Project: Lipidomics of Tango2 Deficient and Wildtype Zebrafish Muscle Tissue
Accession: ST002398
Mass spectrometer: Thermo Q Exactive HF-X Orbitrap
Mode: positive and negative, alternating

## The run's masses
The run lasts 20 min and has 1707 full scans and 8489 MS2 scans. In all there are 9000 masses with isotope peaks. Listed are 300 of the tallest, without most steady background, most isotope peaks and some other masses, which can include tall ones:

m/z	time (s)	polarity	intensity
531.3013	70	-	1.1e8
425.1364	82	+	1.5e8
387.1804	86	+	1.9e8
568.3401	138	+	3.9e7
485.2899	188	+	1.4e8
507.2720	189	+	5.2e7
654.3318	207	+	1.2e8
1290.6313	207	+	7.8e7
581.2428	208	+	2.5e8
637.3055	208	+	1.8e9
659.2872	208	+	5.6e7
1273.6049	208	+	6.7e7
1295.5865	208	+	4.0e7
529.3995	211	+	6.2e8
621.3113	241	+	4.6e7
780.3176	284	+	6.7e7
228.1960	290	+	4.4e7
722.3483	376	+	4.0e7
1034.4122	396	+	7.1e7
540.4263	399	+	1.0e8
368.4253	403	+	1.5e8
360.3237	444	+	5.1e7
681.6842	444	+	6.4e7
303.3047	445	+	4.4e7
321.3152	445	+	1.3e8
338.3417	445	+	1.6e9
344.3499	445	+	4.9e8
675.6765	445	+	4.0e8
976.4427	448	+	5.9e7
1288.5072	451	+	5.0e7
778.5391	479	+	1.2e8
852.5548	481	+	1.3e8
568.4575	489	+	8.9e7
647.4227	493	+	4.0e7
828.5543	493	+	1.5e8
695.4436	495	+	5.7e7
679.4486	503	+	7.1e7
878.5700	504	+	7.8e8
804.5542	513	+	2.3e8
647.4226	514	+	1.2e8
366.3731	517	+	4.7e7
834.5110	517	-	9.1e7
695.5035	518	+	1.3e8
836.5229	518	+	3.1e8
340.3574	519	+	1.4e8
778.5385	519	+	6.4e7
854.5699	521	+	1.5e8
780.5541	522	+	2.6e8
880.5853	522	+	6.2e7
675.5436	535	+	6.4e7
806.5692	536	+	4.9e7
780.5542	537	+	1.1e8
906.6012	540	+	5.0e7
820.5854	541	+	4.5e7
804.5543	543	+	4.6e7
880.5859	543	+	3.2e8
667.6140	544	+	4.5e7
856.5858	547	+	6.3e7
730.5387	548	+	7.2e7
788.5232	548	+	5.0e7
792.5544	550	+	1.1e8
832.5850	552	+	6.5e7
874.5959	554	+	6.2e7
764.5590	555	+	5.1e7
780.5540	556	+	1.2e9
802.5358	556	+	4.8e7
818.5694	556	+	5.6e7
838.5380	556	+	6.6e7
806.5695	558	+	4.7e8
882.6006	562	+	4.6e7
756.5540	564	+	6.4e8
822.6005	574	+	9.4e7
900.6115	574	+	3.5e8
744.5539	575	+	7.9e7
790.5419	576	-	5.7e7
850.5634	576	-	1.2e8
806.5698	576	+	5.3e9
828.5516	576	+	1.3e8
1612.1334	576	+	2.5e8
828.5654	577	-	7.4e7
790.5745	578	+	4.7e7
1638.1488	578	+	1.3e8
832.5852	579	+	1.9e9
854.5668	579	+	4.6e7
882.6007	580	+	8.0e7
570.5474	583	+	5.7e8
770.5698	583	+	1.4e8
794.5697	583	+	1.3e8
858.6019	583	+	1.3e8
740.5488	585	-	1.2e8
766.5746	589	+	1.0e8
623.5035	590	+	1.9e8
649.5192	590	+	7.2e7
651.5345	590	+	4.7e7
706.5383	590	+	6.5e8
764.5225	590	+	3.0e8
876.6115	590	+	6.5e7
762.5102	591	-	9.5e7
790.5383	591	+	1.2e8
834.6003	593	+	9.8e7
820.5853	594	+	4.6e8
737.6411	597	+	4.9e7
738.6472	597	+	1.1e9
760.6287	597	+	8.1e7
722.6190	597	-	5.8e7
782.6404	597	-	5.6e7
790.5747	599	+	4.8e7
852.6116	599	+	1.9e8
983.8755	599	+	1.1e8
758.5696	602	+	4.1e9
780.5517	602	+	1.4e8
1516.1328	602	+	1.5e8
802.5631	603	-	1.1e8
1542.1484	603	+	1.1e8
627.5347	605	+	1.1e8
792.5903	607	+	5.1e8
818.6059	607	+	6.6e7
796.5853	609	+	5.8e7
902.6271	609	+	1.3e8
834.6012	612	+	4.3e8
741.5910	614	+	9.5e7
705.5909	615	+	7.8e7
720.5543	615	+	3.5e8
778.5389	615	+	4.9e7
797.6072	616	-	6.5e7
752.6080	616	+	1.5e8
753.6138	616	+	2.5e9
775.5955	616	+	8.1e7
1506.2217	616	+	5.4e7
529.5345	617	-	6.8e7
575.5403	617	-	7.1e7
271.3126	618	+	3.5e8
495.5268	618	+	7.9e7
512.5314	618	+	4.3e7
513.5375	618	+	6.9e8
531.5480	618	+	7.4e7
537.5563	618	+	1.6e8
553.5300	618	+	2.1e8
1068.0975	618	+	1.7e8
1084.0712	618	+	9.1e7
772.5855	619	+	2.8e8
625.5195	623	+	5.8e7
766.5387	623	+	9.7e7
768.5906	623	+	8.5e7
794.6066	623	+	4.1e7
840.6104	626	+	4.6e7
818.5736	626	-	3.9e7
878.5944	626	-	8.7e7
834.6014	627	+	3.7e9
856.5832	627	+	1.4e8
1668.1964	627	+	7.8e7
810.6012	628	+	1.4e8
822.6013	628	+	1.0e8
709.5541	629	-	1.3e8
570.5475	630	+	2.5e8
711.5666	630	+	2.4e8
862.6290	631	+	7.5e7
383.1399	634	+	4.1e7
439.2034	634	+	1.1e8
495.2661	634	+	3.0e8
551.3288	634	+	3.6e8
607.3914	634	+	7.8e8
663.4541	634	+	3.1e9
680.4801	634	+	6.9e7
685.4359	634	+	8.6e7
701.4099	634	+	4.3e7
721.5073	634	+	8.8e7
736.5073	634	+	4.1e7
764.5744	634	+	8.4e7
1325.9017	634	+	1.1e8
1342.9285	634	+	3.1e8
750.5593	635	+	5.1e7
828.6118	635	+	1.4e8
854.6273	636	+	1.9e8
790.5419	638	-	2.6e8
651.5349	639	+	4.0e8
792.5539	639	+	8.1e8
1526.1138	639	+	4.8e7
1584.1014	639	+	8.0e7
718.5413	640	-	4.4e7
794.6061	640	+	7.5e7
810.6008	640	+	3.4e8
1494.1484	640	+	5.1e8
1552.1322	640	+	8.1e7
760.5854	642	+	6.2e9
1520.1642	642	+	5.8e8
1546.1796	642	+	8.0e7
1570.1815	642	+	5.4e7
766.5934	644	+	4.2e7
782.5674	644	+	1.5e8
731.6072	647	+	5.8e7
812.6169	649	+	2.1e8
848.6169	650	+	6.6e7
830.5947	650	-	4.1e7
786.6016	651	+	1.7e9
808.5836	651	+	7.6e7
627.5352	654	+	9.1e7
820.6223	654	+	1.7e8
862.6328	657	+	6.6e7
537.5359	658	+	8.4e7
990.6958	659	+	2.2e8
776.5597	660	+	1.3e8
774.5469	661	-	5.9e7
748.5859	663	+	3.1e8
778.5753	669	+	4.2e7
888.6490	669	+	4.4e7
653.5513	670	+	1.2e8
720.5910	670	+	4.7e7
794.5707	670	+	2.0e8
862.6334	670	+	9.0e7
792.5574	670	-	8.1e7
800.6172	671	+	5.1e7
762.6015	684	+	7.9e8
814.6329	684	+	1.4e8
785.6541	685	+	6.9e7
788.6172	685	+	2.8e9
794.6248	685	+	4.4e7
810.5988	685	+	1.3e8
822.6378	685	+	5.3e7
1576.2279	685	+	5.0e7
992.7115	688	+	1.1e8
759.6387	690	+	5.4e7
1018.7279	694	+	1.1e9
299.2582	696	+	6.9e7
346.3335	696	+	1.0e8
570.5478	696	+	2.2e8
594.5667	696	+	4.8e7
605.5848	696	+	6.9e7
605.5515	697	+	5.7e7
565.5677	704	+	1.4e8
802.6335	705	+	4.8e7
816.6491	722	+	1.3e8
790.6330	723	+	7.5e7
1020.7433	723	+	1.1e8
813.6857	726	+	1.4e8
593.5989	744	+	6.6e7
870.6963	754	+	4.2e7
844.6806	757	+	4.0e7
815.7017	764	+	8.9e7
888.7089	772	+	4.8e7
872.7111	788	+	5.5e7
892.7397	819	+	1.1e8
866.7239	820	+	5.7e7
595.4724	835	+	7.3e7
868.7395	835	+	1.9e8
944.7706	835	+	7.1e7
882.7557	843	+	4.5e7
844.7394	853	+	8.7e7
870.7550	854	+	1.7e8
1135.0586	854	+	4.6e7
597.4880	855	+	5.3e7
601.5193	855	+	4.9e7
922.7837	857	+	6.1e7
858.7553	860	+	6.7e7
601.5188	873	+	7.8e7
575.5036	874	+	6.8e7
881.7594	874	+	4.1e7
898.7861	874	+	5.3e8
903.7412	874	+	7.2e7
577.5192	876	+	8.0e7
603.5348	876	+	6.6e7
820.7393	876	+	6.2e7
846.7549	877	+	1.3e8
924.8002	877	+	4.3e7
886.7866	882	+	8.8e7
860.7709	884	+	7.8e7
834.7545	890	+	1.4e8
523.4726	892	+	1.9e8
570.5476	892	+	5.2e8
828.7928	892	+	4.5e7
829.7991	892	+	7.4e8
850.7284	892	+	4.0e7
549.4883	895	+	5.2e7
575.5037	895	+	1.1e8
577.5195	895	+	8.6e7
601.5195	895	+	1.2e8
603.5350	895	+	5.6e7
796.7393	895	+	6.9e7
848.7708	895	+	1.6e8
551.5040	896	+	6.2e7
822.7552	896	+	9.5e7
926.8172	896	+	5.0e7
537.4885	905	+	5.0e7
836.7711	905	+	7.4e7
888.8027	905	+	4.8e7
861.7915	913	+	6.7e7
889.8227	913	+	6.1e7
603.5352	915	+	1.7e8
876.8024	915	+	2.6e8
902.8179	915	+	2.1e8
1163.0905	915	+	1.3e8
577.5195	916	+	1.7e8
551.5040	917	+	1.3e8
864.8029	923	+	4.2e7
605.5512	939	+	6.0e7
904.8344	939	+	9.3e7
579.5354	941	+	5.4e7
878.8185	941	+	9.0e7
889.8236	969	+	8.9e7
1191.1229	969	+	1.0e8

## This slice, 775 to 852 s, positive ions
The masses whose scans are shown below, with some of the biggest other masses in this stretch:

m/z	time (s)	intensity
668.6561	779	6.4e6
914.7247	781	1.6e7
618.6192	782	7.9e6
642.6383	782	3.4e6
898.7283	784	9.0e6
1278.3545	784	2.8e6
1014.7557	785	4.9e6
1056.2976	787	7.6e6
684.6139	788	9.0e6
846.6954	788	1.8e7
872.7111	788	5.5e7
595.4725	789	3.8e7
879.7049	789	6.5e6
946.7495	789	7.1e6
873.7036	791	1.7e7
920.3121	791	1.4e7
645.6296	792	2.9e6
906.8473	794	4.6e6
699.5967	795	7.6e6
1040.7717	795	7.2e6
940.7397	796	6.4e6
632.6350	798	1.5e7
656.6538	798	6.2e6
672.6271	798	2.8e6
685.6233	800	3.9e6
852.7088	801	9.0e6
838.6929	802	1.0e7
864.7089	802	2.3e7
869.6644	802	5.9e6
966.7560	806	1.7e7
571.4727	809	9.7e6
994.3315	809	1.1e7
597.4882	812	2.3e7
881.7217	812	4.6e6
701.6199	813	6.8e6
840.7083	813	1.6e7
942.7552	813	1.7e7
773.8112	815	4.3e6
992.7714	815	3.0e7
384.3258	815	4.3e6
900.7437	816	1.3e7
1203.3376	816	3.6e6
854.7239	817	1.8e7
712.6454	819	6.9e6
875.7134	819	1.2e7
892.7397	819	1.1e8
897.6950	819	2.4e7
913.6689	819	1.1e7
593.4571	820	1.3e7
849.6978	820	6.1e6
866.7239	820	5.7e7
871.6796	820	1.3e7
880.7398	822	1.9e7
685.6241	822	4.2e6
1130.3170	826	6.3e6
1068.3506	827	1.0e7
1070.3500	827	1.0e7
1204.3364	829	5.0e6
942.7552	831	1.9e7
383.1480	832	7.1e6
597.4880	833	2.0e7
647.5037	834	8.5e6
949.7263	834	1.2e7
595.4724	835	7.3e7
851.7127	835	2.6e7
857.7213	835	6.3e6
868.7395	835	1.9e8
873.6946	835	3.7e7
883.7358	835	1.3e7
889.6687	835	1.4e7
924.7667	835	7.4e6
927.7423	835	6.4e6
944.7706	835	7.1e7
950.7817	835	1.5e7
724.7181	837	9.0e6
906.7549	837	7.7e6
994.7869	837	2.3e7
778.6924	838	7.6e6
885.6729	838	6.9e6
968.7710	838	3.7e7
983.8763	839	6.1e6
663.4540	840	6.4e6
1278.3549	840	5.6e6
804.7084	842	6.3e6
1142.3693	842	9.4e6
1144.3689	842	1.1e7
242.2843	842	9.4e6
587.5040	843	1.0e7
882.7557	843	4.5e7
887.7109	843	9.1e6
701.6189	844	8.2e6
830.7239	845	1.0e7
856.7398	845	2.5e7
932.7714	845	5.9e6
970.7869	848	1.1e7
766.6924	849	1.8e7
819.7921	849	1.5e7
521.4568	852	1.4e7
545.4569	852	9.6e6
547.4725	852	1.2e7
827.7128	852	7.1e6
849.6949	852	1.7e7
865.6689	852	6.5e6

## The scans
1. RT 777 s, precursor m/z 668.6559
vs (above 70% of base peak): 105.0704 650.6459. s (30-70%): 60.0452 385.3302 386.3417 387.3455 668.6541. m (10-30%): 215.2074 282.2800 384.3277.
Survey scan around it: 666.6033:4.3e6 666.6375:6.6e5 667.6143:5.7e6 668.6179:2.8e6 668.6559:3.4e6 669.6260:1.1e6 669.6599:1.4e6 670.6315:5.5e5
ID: Ion C42H86NO4+, likely [M+H]+ of C42H85NO4; structure open. (p = 0.98). Class: Sphingolipids.
Assigned peaks: 668.6541 = precursor; 650.6459 = C42H84NO3+; 282.2800 = C18H36NO+; 105.0704 = C8H9+; 60.0452 = C2H6NO+

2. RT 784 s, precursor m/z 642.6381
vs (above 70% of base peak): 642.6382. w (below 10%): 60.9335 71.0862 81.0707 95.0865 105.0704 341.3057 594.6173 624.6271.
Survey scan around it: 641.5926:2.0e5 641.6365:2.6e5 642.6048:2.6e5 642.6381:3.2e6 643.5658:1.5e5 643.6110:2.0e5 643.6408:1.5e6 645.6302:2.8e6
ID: Small ions: 105.0704 C8H9+, 95.0865 C7H11+, 81.0707 C6H9+, 71.0862 C5H11+. No confident formula. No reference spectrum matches.

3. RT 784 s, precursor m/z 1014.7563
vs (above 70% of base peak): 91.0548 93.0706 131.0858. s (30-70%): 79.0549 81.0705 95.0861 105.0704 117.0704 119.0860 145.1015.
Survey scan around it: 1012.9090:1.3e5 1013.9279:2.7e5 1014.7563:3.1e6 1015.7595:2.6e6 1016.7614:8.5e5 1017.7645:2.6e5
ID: Ion formula probably C67H100NO6+.
Assigned peaks: 145.1015 = C11H13+; 131.0858 = C10H11+; 119.0860 = C9H11+; 117.0704 = C9H9+; 105.0704 = C8H9+; 95.0861 = C7H11+; 93.0706 = C7H9+; 91.0548 = C7H7+; 81.0705 = C6H9+; 79.0549 = C6H7+

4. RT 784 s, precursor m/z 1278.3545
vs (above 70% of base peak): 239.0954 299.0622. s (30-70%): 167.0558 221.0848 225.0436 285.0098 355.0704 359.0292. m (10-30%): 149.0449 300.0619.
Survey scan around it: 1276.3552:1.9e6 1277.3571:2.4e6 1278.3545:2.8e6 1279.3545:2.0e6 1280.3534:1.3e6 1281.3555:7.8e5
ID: No confident formula. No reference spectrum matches.

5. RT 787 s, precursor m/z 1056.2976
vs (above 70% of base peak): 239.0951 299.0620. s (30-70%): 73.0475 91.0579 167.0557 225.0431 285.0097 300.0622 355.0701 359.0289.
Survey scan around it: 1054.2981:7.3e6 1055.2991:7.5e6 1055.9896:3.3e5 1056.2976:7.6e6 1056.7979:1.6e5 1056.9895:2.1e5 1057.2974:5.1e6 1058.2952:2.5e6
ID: No confident formula. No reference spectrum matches.

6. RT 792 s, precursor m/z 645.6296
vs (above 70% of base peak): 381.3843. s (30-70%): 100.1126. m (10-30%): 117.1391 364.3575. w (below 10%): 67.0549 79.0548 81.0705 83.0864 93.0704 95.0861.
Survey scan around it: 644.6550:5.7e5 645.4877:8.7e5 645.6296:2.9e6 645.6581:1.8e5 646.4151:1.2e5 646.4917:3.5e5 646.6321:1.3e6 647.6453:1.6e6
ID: [M+H]+ of C42H80N2O2; a weak lead is N-[6-[[(Z)-octadec-9-enoyl]amino]hexyl]octadec-9-enamide, CCCCCCCCC=CCCCCCCCC(=O)NCCCCCCNC(=O)CCCCCCCC=CCCCCCCCC or something close to it. (p = 0.53).
Ranked candidates for C42H80N2O2 [M+H]+: N-[6-[[(Z)-octadec-9-enoyl]amino]hexyl]octadec-9-enamide, CCCCCCCCC=CCCCCCCCC(=O)NCCCCCCNC(=O)CCCCCCCC=CCCCCCCCC 43%; something else 57%
Assigned peaks: 381.3843 = C24H49N2O+; 364.3575 = C24H46NO+; 117.1391 = C6H17N2+; 100.1126 = C6H14N+; 95.0861 = C7H11+; 93.0704 = C7H9+; 83.0864 = C6H11+; 81.0705 = C6H9+; 79.0548 = C6H7+; 67.0549 = C5H7+

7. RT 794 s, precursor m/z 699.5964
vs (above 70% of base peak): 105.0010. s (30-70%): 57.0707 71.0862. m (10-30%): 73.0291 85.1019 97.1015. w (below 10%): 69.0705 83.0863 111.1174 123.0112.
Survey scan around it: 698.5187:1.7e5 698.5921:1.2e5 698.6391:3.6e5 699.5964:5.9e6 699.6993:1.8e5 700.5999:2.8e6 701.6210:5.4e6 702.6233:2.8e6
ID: Ion C42H83O5S+, likely [M+H]+ of C42H82O5S; structure open. (p = 0.71).
Ranked candidates for C42H82O5S [M+H]+: octadecyl 3-(3-octadecoxy-3-oxopropyl)sulfinylpropanoate, CCCCCCCCCCCCCCCCCCOC(=O)CCS(=O)CCC(=O)OCCCCCCCCCCCCCCCCCC 26%; something else 74%
Assigned peaks: 123.0112 = C3H7O3S+; 111.1174 = C8H15+; 105.0010 = C3H5O2S+; 97.1015 = C7H13+; 85.1019 = C6H13+; 83.0863 = C6H11+; 73.0291 = C3H5O2+; 71.0862 = C5H11+; 69.0705 = C5H9+; 57.0707 = C4H9+

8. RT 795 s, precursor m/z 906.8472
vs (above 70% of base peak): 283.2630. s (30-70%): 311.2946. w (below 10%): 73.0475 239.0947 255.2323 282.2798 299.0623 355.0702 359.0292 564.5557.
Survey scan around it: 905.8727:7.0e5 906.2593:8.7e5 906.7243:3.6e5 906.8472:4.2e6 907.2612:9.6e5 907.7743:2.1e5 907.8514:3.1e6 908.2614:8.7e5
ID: Ion formula probably C57H112NO6+.

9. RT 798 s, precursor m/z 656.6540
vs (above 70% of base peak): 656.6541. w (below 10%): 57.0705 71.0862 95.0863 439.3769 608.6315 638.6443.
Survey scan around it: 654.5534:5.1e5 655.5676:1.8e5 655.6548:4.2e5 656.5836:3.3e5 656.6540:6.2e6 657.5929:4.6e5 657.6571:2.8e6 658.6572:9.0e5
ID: Precursor loses H2O to 638.6443. Small ions: 95.0863 C7H11+, 71.0862 C5H11+, 57.0705 C4H9+. No confident formula. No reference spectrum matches.

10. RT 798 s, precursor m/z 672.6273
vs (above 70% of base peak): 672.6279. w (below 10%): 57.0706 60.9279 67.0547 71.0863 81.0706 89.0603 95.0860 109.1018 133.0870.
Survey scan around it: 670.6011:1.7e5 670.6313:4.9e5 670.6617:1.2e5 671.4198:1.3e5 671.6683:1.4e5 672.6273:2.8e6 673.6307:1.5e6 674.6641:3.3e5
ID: The ion is C42H83NNaO3+. (p = 0.98). Class: Sphingolipids. This ion alone may not settle the call.
Assigned peaks: 672.6279 = precursor; 109.1018 = C8H13+; 95.0860 = C7H11+; 81.0706 = C6H9+; 71.0863 = C5H11+; 67.0547 = C5H7+; 57.0706 = C4H9+

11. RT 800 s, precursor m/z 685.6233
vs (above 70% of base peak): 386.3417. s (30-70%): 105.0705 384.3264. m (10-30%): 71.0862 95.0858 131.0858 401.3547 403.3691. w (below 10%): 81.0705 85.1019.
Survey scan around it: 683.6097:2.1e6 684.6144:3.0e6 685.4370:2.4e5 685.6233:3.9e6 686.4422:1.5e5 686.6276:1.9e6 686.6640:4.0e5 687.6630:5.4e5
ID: Ion formula probably C44H81N2O3+. (p = 0.67).
Assigned peaks: 403.3691 = C26H47N2O+; 401.3547 = C26H45N2O+; 384.3264 = C26H42NO+; 131.0858 = C10H11+; 105.0705 = C8H9+; 95.0858 = C7H11+; 85.1019 = C6H13+; 81.0705 = C6H9+; 71.0862 = C5H11+

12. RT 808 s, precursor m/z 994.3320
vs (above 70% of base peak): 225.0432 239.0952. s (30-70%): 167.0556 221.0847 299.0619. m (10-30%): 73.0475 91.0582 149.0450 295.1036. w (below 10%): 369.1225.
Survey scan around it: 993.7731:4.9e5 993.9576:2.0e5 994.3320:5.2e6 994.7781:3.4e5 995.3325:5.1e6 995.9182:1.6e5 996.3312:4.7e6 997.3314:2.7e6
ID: Likely siloxane background ion. (p = 0.95)

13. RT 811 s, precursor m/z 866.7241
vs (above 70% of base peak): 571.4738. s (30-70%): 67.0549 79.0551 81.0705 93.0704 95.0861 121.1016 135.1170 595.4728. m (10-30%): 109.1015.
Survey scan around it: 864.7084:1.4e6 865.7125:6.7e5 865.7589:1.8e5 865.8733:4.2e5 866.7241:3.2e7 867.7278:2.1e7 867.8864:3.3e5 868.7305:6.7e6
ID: [M+NH4]+ of TG 52:7, C55H92O6 (rule-based lipid annotation). Sum composition; the individual chains are not resolved.
Assigned peaks: 595.4728 = C39H63O4+; 571.4738 = C37H63O4+; 135.1170 = C10H15+; 121.1016 = C9H13+; 109.1015 = C8H13+; 95.0861 = C7H11+; 93.0704 = C7H9+; 81.0705 = C6H9+; 79.0551 = C6H7+; 67.0549 = C5H7+

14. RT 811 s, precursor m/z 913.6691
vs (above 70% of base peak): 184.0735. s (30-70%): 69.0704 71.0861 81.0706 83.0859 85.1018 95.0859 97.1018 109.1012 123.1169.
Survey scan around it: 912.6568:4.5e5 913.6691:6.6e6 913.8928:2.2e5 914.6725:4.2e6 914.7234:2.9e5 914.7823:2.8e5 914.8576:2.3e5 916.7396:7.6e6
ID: Small ions: 123.1169 C9H15+, 109.1012 C8H13+, 97.1018 C7H13+, 95.0859 C7H11+, 85.1018 C6H13+, 83.0859 C6H11+, 81.0706 C6H9+, 71.0861 C5H11+, 69.0704 C5H9+. No confident formula. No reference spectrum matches.

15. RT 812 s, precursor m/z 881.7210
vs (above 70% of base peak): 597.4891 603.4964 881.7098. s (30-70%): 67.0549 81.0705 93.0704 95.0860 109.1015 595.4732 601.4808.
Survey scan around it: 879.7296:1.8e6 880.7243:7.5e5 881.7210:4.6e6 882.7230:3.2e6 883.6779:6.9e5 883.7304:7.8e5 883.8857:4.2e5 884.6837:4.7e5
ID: Small ions: 109.1015 C8H13+, 95.0860 C7H11+, 93.0704 C7H9+, 81.0705 C6H9+, 67.0549 C5H7+. No confident formula. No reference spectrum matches.

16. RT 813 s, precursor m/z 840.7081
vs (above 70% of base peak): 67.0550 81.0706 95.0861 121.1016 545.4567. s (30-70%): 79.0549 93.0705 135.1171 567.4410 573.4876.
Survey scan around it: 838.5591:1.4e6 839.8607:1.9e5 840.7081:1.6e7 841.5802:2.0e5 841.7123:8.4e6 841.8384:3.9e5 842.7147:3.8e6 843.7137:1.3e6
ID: Lipid: TG 50:6 (C53H90O6, [M+NH4]+). Only the total of carbons and double bonds is known.
Assigned peaks: 567.4410 = C37H59O4+; 545.4567 = C35H61O4+; 135.1171 = C10H15+; 121.1016 = C9H13+; 95.0861 = C7H11+; 93.0705 = C7H9+; 81.0706 = C6H9+; 79.0549 = C6H7+; 67.0550 = C5H7+

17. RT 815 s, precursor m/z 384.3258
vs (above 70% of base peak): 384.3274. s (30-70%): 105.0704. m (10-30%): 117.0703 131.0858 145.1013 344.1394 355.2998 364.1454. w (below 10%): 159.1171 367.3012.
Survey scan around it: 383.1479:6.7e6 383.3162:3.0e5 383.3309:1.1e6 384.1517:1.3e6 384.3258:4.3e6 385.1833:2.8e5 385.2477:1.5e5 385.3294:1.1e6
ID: Ion formula probably C26H42NO+. (p = 0.76).
Assigned peaks: 384.3274 = precursor; 367.3012 = C26H39O+; 355.2998 = C25H39O+; 159.1171 = C12H15+; 145.1013 = C11H13+; 131.0858 = C10H11+; 117.0703 = C9H9+; 105.0704 = C8H9+

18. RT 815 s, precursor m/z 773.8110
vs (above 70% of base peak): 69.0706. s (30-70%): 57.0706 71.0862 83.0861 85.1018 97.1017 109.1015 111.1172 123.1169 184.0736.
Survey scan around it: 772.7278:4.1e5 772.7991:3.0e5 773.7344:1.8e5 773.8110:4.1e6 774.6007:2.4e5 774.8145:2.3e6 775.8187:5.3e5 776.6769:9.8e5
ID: Small ions: 123.1169 C9H15+, 111.1172 C8H15+, 109.1015 C8H13+, 97.1017 C7H13+, 85.1018 C6H13+, 83.0861 C6H11+, 71.0862 C5H11+, 69.0706 C5H9+, 57.0706 C4H9+. No confident formula. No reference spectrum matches.

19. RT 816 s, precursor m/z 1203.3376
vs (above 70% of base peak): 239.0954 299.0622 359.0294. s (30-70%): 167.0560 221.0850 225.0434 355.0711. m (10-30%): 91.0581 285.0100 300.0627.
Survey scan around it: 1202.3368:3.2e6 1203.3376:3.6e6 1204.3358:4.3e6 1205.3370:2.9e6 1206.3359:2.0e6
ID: No confident formula. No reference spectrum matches.

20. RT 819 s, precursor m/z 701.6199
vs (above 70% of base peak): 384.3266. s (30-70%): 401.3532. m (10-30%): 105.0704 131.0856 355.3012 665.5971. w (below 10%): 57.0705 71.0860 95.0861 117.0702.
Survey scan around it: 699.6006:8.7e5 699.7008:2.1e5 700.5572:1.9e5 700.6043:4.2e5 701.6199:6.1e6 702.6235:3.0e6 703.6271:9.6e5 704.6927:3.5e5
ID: Ion formula probably C44H81N2O4+. (p = 0.67). Class: Fatty Acyls.
Ranked candidates for C44H80N2O4 [M+H]+: CCCCCCC(O)CCCCCCCCCCC(=O)NCc1cccc(CNC(=O)CCCCCCCCCCC(O)CCCCCC)c1 32%; something else 68%
Assigned peaks: 401.3532 = C26H45N2O+; 384.3266 = C26H42NO+; 355.3012 = C25H39O+; 131.0856 = C10H11+; 117.0702 = C9H9+; 105.0704 = C8H9+; 95.0861 = C7H11+; 71.0860 = C5H11+; 57.0705 = C4H9+

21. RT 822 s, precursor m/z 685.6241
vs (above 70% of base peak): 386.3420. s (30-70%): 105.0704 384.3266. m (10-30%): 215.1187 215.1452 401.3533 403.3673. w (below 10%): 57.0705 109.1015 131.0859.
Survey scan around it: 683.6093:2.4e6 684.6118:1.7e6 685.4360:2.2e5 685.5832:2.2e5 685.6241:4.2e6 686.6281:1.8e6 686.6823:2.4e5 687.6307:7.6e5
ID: Ion formula probably C44H81N2O3+. (p = 0.67).
Assigned peaks: 401.3533 = C26H45N2O+; 386.3420 = C26H44NO+; 384.3266 = C26H42NO+; 215.1187 = C13H15N2O+; 131.0859 = C10H11+; 109.1015 = C8H13+; 105.0704 = C8H9+; 57.0705 = C4H9+

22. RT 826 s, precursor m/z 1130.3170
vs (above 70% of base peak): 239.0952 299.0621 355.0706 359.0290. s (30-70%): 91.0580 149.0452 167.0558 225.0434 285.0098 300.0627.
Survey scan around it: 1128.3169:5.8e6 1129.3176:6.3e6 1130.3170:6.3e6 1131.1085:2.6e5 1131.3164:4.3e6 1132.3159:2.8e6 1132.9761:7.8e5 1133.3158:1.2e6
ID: Small ions: 149.0452 C5H9O5+. No confident formula. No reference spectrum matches.

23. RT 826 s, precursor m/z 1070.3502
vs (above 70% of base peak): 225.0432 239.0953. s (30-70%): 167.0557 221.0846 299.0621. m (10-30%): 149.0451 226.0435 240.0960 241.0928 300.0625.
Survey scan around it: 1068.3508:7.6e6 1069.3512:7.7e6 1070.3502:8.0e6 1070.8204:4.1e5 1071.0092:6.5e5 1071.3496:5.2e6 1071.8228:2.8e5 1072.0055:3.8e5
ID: Likely siloxane background ion. (p = 0.95)

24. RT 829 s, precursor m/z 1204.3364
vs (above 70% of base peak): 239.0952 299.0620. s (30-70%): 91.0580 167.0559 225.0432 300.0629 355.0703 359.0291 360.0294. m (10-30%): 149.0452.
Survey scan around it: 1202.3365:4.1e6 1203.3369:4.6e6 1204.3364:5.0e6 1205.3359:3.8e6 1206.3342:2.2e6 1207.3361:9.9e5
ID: Likely siloxane background ion. (p = 0.95)

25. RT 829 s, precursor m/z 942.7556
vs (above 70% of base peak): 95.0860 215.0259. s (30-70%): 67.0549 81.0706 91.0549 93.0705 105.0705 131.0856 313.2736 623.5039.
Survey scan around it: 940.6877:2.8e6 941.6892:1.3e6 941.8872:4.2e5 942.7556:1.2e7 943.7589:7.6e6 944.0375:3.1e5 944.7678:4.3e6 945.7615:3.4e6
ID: The ion is C61H100NO6+. (p = 1.00). Class: Glycerolipids.
Assigned peaks: 623.5039 = C41H67O4+; 131.0856 = C10H11+; 105.0705 = C8H9+; 95.0860 = C7H11+; 93.0705 = C7H9+; 91.0549 = C7H7+; 81.0706 = C6H9+; 67.0549 = C5H7+

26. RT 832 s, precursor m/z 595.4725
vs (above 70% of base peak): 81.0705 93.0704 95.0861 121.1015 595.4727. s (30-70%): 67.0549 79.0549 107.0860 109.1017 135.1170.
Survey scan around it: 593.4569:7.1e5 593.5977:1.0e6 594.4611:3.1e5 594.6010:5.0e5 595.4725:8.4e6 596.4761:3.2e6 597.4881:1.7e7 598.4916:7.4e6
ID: Ion formula probably C39H63O4+.
Assigned peaks: 595.4727 = precursor; 135.1170 = C10H15+; 121.1015 = C9H13+; 109.1017 = C8H13+; 107.0860 = C8H11+; 95.0861 = C7H11+; 93.0704 = C7H9+; 81.0705 = C6H9+; 79.0549 = C6H7+; 67.0549 = C5H7+

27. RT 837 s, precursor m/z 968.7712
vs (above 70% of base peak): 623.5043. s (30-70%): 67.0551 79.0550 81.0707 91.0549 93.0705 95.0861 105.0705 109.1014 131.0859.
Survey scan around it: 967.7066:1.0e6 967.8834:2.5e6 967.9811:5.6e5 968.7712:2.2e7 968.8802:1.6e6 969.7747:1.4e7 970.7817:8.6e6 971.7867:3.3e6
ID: The ion is C63H102NO6+. (p = 1.00). Class: Glycerolipids.
Assigned peaks: 623.5043 = C41H67O4+; 131.0859 = C10H11+; 109.1014 = C8H13+; 105.0705 = C8H9+; 95.0861 = C7H11+; 93.0705 = C7H9+; 91.0549 = C7H7+; 81.0707 = C6H9+; 79.0550 = C6H7+; 67.0551 = C5H7+

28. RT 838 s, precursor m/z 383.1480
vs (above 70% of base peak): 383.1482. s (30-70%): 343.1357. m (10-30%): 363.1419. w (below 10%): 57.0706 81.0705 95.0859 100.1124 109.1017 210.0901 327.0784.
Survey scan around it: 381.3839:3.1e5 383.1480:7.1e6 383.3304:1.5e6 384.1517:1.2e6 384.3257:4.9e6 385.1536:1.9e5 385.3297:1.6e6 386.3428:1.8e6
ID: Precursor loses HF to 363.1419. Small ions: 81.0705 C6H9+. No confident formula. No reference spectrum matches.

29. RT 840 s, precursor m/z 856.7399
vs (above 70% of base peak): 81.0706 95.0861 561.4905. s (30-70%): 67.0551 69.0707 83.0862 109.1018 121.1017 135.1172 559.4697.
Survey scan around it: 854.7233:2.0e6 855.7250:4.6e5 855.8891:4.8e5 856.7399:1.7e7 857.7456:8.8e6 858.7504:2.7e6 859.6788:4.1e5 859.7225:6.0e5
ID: Ion formula probably C54H98NO6+.
Assigned peaks: 561.4905 = C36H65O4+; 135.1172 = C10H15+; 121.1017 = C9H13+; 109.1018 = C8H13+; 95.0861 = C7H11+; 83.0862 = C6H11+; 81.0706 = C6H9+; 69.0707 = C5H9+; 67.0551 = C5H7+

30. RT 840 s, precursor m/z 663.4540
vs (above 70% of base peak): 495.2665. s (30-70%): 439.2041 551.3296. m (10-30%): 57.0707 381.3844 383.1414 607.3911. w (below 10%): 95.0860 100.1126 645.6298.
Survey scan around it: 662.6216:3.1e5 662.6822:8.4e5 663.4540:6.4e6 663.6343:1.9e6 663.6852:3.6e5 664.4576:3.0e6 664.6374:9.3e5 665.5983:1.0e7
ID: Likely Tris(2,4-di-tert-butylphenyl)phosphate, CC(C)(C)c1ccc(OP(=O)(Oc2ccc(C(C)(C)C)cc2C(C)(C)C)Oc2ccc(C(C)(C)C)cc2C(C)(C)C)c(C(C)(C)C)c1 or a close isomer (C42H63O4P, [M+H]+). (p = 0.71).
Ranked candidates for C42H63O4P [M+H]+: Tris(2,4-di-tert-butylphenyl)phosphate, CC(C)(C)c1ccc(OP(=O)(Oc2ccc(C(C)(C)C)cc2C(C)(C)C)Oc2ccc(C(C)(C)C)cc2C(C)(C)C)c(C(C)(C)C)c1 38%; tris(3,5-ditert-butylphenyl) phosphate, CC(C)(C)c1cc(OP(=O)(Oc2cc(C(C)(C)C)cc(C(C)(C)C)c2)Oc2cc(C(C)(C)C)cc(C(C)(C)C)c2)cc(C(C)(C)C)c1 4%; something else 58%
Assigned peaks: 551.3296 = C34H48O4P+; 495.2665 = C30H40O4P+; 439.2041 = C26H32O4P+; 383.1414 = C22H24O4P+; 95.0860 = C7H11+; 57.0707 = C4H9+

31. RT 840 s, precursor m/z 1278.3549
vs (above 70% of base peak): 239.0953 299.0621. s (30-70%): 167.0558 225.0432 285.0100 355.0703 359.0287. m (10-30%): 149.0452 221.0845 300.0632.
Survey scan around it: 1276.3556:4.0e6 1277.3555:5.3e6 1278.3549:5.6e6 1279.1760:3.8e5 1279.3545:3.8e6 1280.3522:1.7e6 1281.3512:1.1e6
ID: Small ions: 149.0452 C5H9O5+. No confident formula. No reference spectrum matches.

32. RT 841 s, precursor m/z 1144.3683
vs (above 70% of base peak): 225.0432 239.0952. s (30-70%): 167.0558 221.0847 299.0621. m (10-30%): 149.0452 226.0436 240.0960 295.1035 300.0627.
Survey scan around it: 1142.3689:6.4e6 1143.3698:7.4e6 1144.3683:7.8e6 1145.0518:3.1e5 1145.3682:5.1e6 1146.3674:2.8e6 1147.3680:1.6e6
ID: Likely siloxane background ion. (p = 0.95)

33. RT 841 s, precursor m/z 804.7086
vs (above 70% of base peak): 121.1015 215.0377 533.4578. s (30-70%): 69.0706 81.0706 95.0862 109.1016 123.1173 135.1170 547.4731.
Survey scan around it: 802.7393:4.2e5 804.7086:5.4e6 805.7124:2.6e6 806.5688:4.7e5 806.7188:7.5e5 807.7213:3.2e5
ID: The ion is C50H94NO6+. (p = 1.00). Class: Glycerolipids.
Assigned peaks: 547.4731 = C35H63O4+; 533.4578 = C34H61O4+; 135.1170 = C10H15+; 123.1173 = C9H15+; 121.1015 = C9H13+; 109.1016 = C8H13+; 95.0862 = C7H11+; 81.0706 = C6H9+; 69.0706 = C5H9+

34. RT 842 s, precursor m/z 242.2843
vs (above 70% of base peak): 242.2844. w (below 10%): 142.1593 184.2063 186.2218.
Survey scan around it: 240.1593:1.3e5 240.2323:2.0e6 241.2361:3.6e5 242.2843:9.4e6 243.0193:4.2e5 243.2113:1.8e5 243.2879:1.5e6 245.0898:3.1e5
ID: Likely Tetrabutylammonium, CCCC[N+](CCCC)(CCCC)CCCC or a close isomer (C16H36N, [M]+). (p = 0.88). Class: Organonitrogen compounds.
Ranked candidates for C16H36N [M]+: Tetrabutylammonium, CCCC[N+](CCCC)(CCCC)CCCC 48%; something else 52%
Assigned peaks: 242.2844 = precursor; 186.2218 = C12H28N+; 184.2063 = C12H26N+; 142.1593 = C9H20N+

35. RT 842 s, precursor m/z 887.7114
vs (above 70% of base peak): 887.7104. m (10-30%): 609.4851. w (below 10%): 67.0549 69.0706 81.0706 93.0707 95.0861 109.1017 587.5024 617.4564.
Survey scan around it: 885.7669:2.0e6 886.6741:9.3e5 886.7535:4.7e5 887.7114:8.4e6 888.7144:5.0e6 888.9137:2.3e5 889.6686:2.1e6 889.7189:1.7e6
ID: The ion is C56H96NaO6+. (p = 0.97). Class: Glycerolipids. This ion alone may not settle the call.
Assigned peaks: 887.7104 = precursor; 617.4564 = C39H62NaO4+; 587.5024 = C36H68NaO4+; 109.1017 = C8H13+; 95.0861 = C7H11+; 93.0707 = C7H9+; 81.0706 = C6H9+; 69.0706 = C5H9+; 67.0549 = C5H7+

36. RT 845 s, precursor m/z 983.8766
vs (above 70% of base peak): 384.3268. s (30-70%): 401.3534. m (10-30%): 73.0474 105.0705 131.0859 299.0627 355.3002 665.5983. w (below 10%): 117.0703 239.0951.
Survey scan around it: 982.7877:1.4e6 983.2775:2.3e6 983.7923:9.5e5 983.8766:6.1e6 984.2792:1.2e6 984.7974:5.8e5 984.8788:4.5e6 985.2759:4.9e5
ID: Small ions: 131.0859 C10H11+, 117.0703 C9H9+, 105.0705 C8H9+. No confident formula. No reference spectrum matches.

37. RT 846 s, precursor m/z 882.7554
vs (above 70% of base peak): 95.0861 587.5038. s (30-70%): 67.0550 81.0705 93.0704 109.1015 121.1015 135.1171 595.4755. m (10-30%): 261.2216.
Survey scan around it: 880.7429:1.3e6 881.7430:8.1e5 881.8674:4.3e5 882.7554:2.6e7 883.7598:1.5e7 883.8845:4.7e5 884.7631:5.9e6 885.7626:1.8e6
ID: [M+NH4]+ of TG 53:6, C56H96O6 (rule-based lipid annotation).
Assigned peaks: 595.4755 = C39H63O4+; 587.5038 = C38H67O4+; 261.2216 = C18H29O+; 135.1171 = C10H15+; 121.1015 = C9H13+; 109.1015 = C8H13+; 95.0861 = C7H11+; 93.0704 = C7H9+; 81.0705 = C6H9+; 67.0550 = C5H7+

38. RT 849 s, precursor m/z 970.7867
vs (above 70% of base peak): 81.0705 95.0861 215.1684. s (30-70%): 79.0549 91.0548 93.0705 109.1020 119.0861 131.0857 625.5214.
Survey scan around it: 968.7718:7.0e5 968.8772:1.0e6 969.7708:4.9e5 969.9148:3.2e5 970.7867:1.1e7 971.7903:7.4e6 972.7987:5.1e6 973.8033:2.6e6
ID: The ion is C63H104NO6+. (p = 1.00). Class: Glycerolipids.
Assigned peaks: 625.5214 = C41H69O4+; 215.1684 = C15H21N+•; 131.0857 = C10H11+; 119.0861 = C9H11+; 109.1020 = C8H13+; 95.0861 = C7H11+; 93.0705 = C7H9+; 91.0548 = C7H7+; 81.0705 = C6H9+; 79.0549 = C6H7+

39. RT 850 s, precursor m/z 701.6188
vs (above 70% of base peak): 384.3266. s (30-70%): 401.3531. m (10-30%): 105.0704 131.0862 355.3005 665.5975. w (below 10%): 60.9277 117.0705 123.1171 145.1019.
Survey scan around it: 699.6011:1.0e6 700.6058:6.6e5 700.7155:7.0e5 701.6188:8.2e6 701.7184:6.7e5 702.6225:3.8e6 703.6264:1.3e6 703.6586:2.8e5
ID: Ion formula probably C44H81N2O4+. (p = 0.67). Class: Fatty Acyls.
Ranked candidates for C44H80N2O4 [M+H]+: CCCCCCC(O)CCCCCCCCCCC(=O)NCc1cccc(CNC(=O)CCCCCCCCCCC(O)CCCCCC)c1 32%; something else 68%
Assigned peaks: 401.3531 = C26H45N2O+; 384.3266 = C26H42NO+; 355.3005 = C25H39O+; 145.1019 = C11H13+; 131.0862 = C10H11+; 117.0705 = C9H9+; 105.0704 = C8H9+

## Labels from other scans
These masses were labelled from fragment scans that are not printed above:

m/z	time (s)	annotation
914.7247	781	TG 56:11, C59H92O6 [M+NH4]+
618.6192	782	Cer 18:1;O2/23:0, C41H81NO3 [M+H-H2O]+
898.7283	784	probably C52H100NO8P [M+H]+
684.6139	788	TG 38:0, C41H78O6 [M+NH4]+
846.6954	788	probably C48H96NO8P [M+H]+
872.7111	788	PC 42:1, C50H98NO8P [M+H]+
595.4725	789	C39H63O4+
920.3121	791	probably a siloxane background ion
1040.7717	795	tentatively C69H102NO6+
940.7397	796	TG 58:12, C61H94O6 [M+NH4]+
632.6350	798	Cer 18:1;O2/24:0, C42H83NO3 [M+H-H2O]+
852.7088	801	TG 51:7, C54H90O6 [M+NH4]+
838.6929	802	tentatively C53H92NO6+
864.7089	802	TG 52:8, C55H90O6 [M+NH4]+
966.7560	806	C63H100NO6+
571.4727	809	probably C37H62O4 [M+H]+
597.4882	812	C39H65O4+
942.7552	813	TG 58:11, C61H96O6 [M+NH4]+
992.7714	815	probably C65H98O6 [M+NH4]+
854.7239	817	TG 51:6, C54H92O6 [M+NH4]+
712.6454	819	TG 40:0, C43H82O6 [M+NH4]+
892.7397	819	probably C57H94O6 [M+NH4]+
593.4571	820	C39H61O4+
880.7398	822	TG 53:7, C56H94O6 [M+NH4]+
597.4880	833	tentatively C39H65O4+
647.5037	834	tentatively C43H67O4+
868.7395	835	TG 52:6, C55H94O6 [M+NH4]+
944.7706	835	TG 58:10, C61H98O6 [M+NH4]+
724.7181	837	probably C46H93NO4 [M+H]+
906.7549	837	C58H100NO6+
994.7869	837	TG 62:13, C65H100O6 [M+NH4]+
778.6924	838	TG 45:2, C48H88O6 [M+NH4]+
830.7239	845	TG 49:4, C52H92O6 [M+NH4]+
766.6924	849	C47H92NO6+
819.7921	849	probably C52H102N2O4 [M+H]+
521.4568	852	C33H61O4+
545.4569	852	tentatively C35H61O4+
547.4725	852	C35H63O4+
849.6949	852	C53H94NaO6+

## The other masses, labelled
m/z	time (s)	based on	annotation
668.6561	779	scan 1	probably C42H85NO4 [M+H]+
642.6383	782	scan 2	unknown
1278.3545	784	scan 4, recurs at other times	unknown (perhaps background, or a peak's tail)
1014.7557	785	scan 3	tentatively C67H100NO6+
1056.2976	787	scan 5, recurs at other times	unknown (perhaps background, or a peak's tail)
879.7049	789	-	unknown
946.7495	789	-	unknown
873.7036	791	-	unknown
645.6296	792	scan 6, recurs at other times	tentatively N-[6-[[(Z)-octadec-9-enoyl]amino]hexyl]octadec-9-enamide or an isomer, C42H80N2O2 [M+H]+, usually a lab contaminant (perhaps background, or a peak's tail)
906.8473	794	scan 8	tentatively C57H112NO6+
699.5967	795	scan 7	probably C42H82O5S [M+H]+
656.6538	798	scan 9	unknown
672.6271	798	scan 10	probably C42H83NNaO3+
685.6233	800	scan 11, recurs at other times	tentatively C44H81N2O3+ (perhaps background, or a peak's tail)
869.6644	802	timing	probably [M+Na]+ of the molecule that gives 864.7089 (TG 52:8)
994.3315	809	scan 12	probably a siloxane background ion
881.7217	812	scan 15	unknown
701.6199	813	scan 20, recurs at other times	tentatively C44H81N2O4+ (perhaps background, or a peak's tail)
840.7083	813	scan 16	TG 50:6, C53H90O6 [M+NH4]+
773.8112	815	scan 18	unknown
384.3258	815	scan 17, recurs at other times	tentatively C26H42NO+ (perhaps background, or a peak's tail)
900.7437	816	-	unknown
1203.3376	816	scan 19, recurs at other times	unknown (perhaps background, or a peak's tail)
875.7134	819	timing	probably [M+H]+ of the molecule that gives 892.7397 (C57H94O6)
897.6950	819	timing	probably [M+Na]+ of the molecule that gives 892.7397 (C57H94O6)
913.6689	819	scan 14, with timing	probably [M+K]+ of the molecule that gives 892.7397 (C57H94O6)
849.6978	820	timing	probably [M+H]+ of the molecule that gives 866.7239 (TG 52:7)
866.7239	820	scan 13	TG 52:7, C55H92O6 [M+NH4]+
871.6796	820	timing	probably [M+Na]+ of the molecule that gives 866.7239 (TG 52:7)
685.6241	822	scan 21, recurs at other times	tentatively C44H81N2O3+ (perhaps background, or a peak's tail)
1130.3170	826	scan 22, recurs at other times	unknown (perhaps background, or a peak's tail)
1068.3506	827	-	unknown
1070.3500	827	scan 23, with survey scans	probably an isotope peak of 1068.3506
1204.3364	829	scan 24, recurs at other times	probably a siloxane background ion (perhaps background, or a peak's tail)
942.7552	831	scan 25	C61H100NO6+
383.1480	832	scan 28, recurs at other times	unknown (perhaps background, or a peak's tail)
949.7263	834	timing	probably [M+Na]+ of the molecule that gives 944.7706 (TG 58:10)
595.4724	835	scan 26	tentatively C39H63O4+
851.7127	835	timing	probably [M+H]+ of the molecule that gives 868.7395 (TG 52:6)
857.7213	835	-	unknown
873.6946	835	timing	probably [M+Na]+ of the molecule that gives 868.7395 (TG 52:6)
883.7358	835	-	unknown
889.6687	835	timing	probably [M+K]+ of the molecule that gives 868.7395 (TG 52:6)
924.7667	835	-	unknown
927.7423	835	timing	probably [M+H]+ of the molecule that gives 944.7706 (TG 58:10)
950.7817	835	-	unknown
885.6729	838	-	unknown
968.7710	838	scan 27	C63H102NO6+
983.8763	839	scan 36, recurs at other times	unknown (perhaps background, or a peak's tail)
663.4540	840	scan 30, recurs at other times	likely Tris(2,4-di-tert-butylphenyl)phosphate or an isomer, C42H63O4P [M+H]+, usually a lab contaminant (perhaps background, or a peak's tail)
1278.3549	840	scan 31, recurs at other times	unknown (perhaps background, or a peak's tail)
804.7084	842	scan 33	C50H94NO6+
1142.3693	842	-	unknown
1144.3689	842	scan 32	probably a siloxane background ion
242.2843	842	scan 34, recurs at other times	likely Tetrabutylammonium or an isomer, C16H36N [M]+, usually a lab contaminant (perhaps background, or a peak's tail)
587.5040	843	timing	probably an in-source fragment of the molecule that gives 882.7557 (TG 53:6)
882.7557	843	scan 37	TG 53:6, C56H96O6 [M+NH4]+
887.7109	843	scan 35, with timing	probably [M+Na]+ of the molecule that gives 882.7557 (TG 53:6)
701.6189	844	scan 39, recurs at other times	tentatively C44H81N2O4+ (perhaps background, or a peak's tail)
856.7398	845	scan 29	tentatively C54H98NO6+
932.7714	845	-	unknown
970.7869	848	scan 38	C63H104NO6+
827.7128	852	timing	probably [M+H]+ of the molecule that gives 849.6949 (C53H94O6)
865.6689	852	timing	probably [M+K]+ of the molecule that gives 849.6949 (C53H94O6)

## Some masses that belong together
- At 802 s, 2 masses probably come from one molecule, TG 52:8 (C55H90O6): 864.7089 [M+NH4]+ and 869.6644 [M+Na]+.
- At 819 s, 4 masses probably come from one molecule, C57H94O6: 892.7397 [M+NH4]+, 875.7134 [M+H]+, 897.6950 [M+Na]+ and 913.6689 [M+K]+.
- At 820 s, 3 masses probably come from one molecule, TG 52:7 (C55H92O6): 866.7239 [M+NH4]+, 849.6978 [M+H]+ and 871.6796 [M+Na]+.
- At 835 s, 4 masses probably come from one molecule, TG 52:6 (C55H94O6): 868.7395 [M+NH4]+, 851.7127 [M+H]+, 873.6946 [M+Na]+ and 889.6687 [M+K]+.
- At 835 s, 3 masses probably come from one molecule, TG 58:10 (C61H98O6): 944.7706 [M+NH4]+, 927.7423 [M+H]+ and 949.7263 [M+Na]+.
- At 843 s, 3 masses probably come from one molecule, TG 53:6 (C56H96O6): 882.7557 [M+NH4]+, 887.7109 [M+Na]+ and 587.5040 fragment.
- At 852 s, 3 masses probably come from one molecule, C53H94O6: 849.6949 [M+Na]+, 827.7128 [M+H]+ and 865.6689 [M+K]+.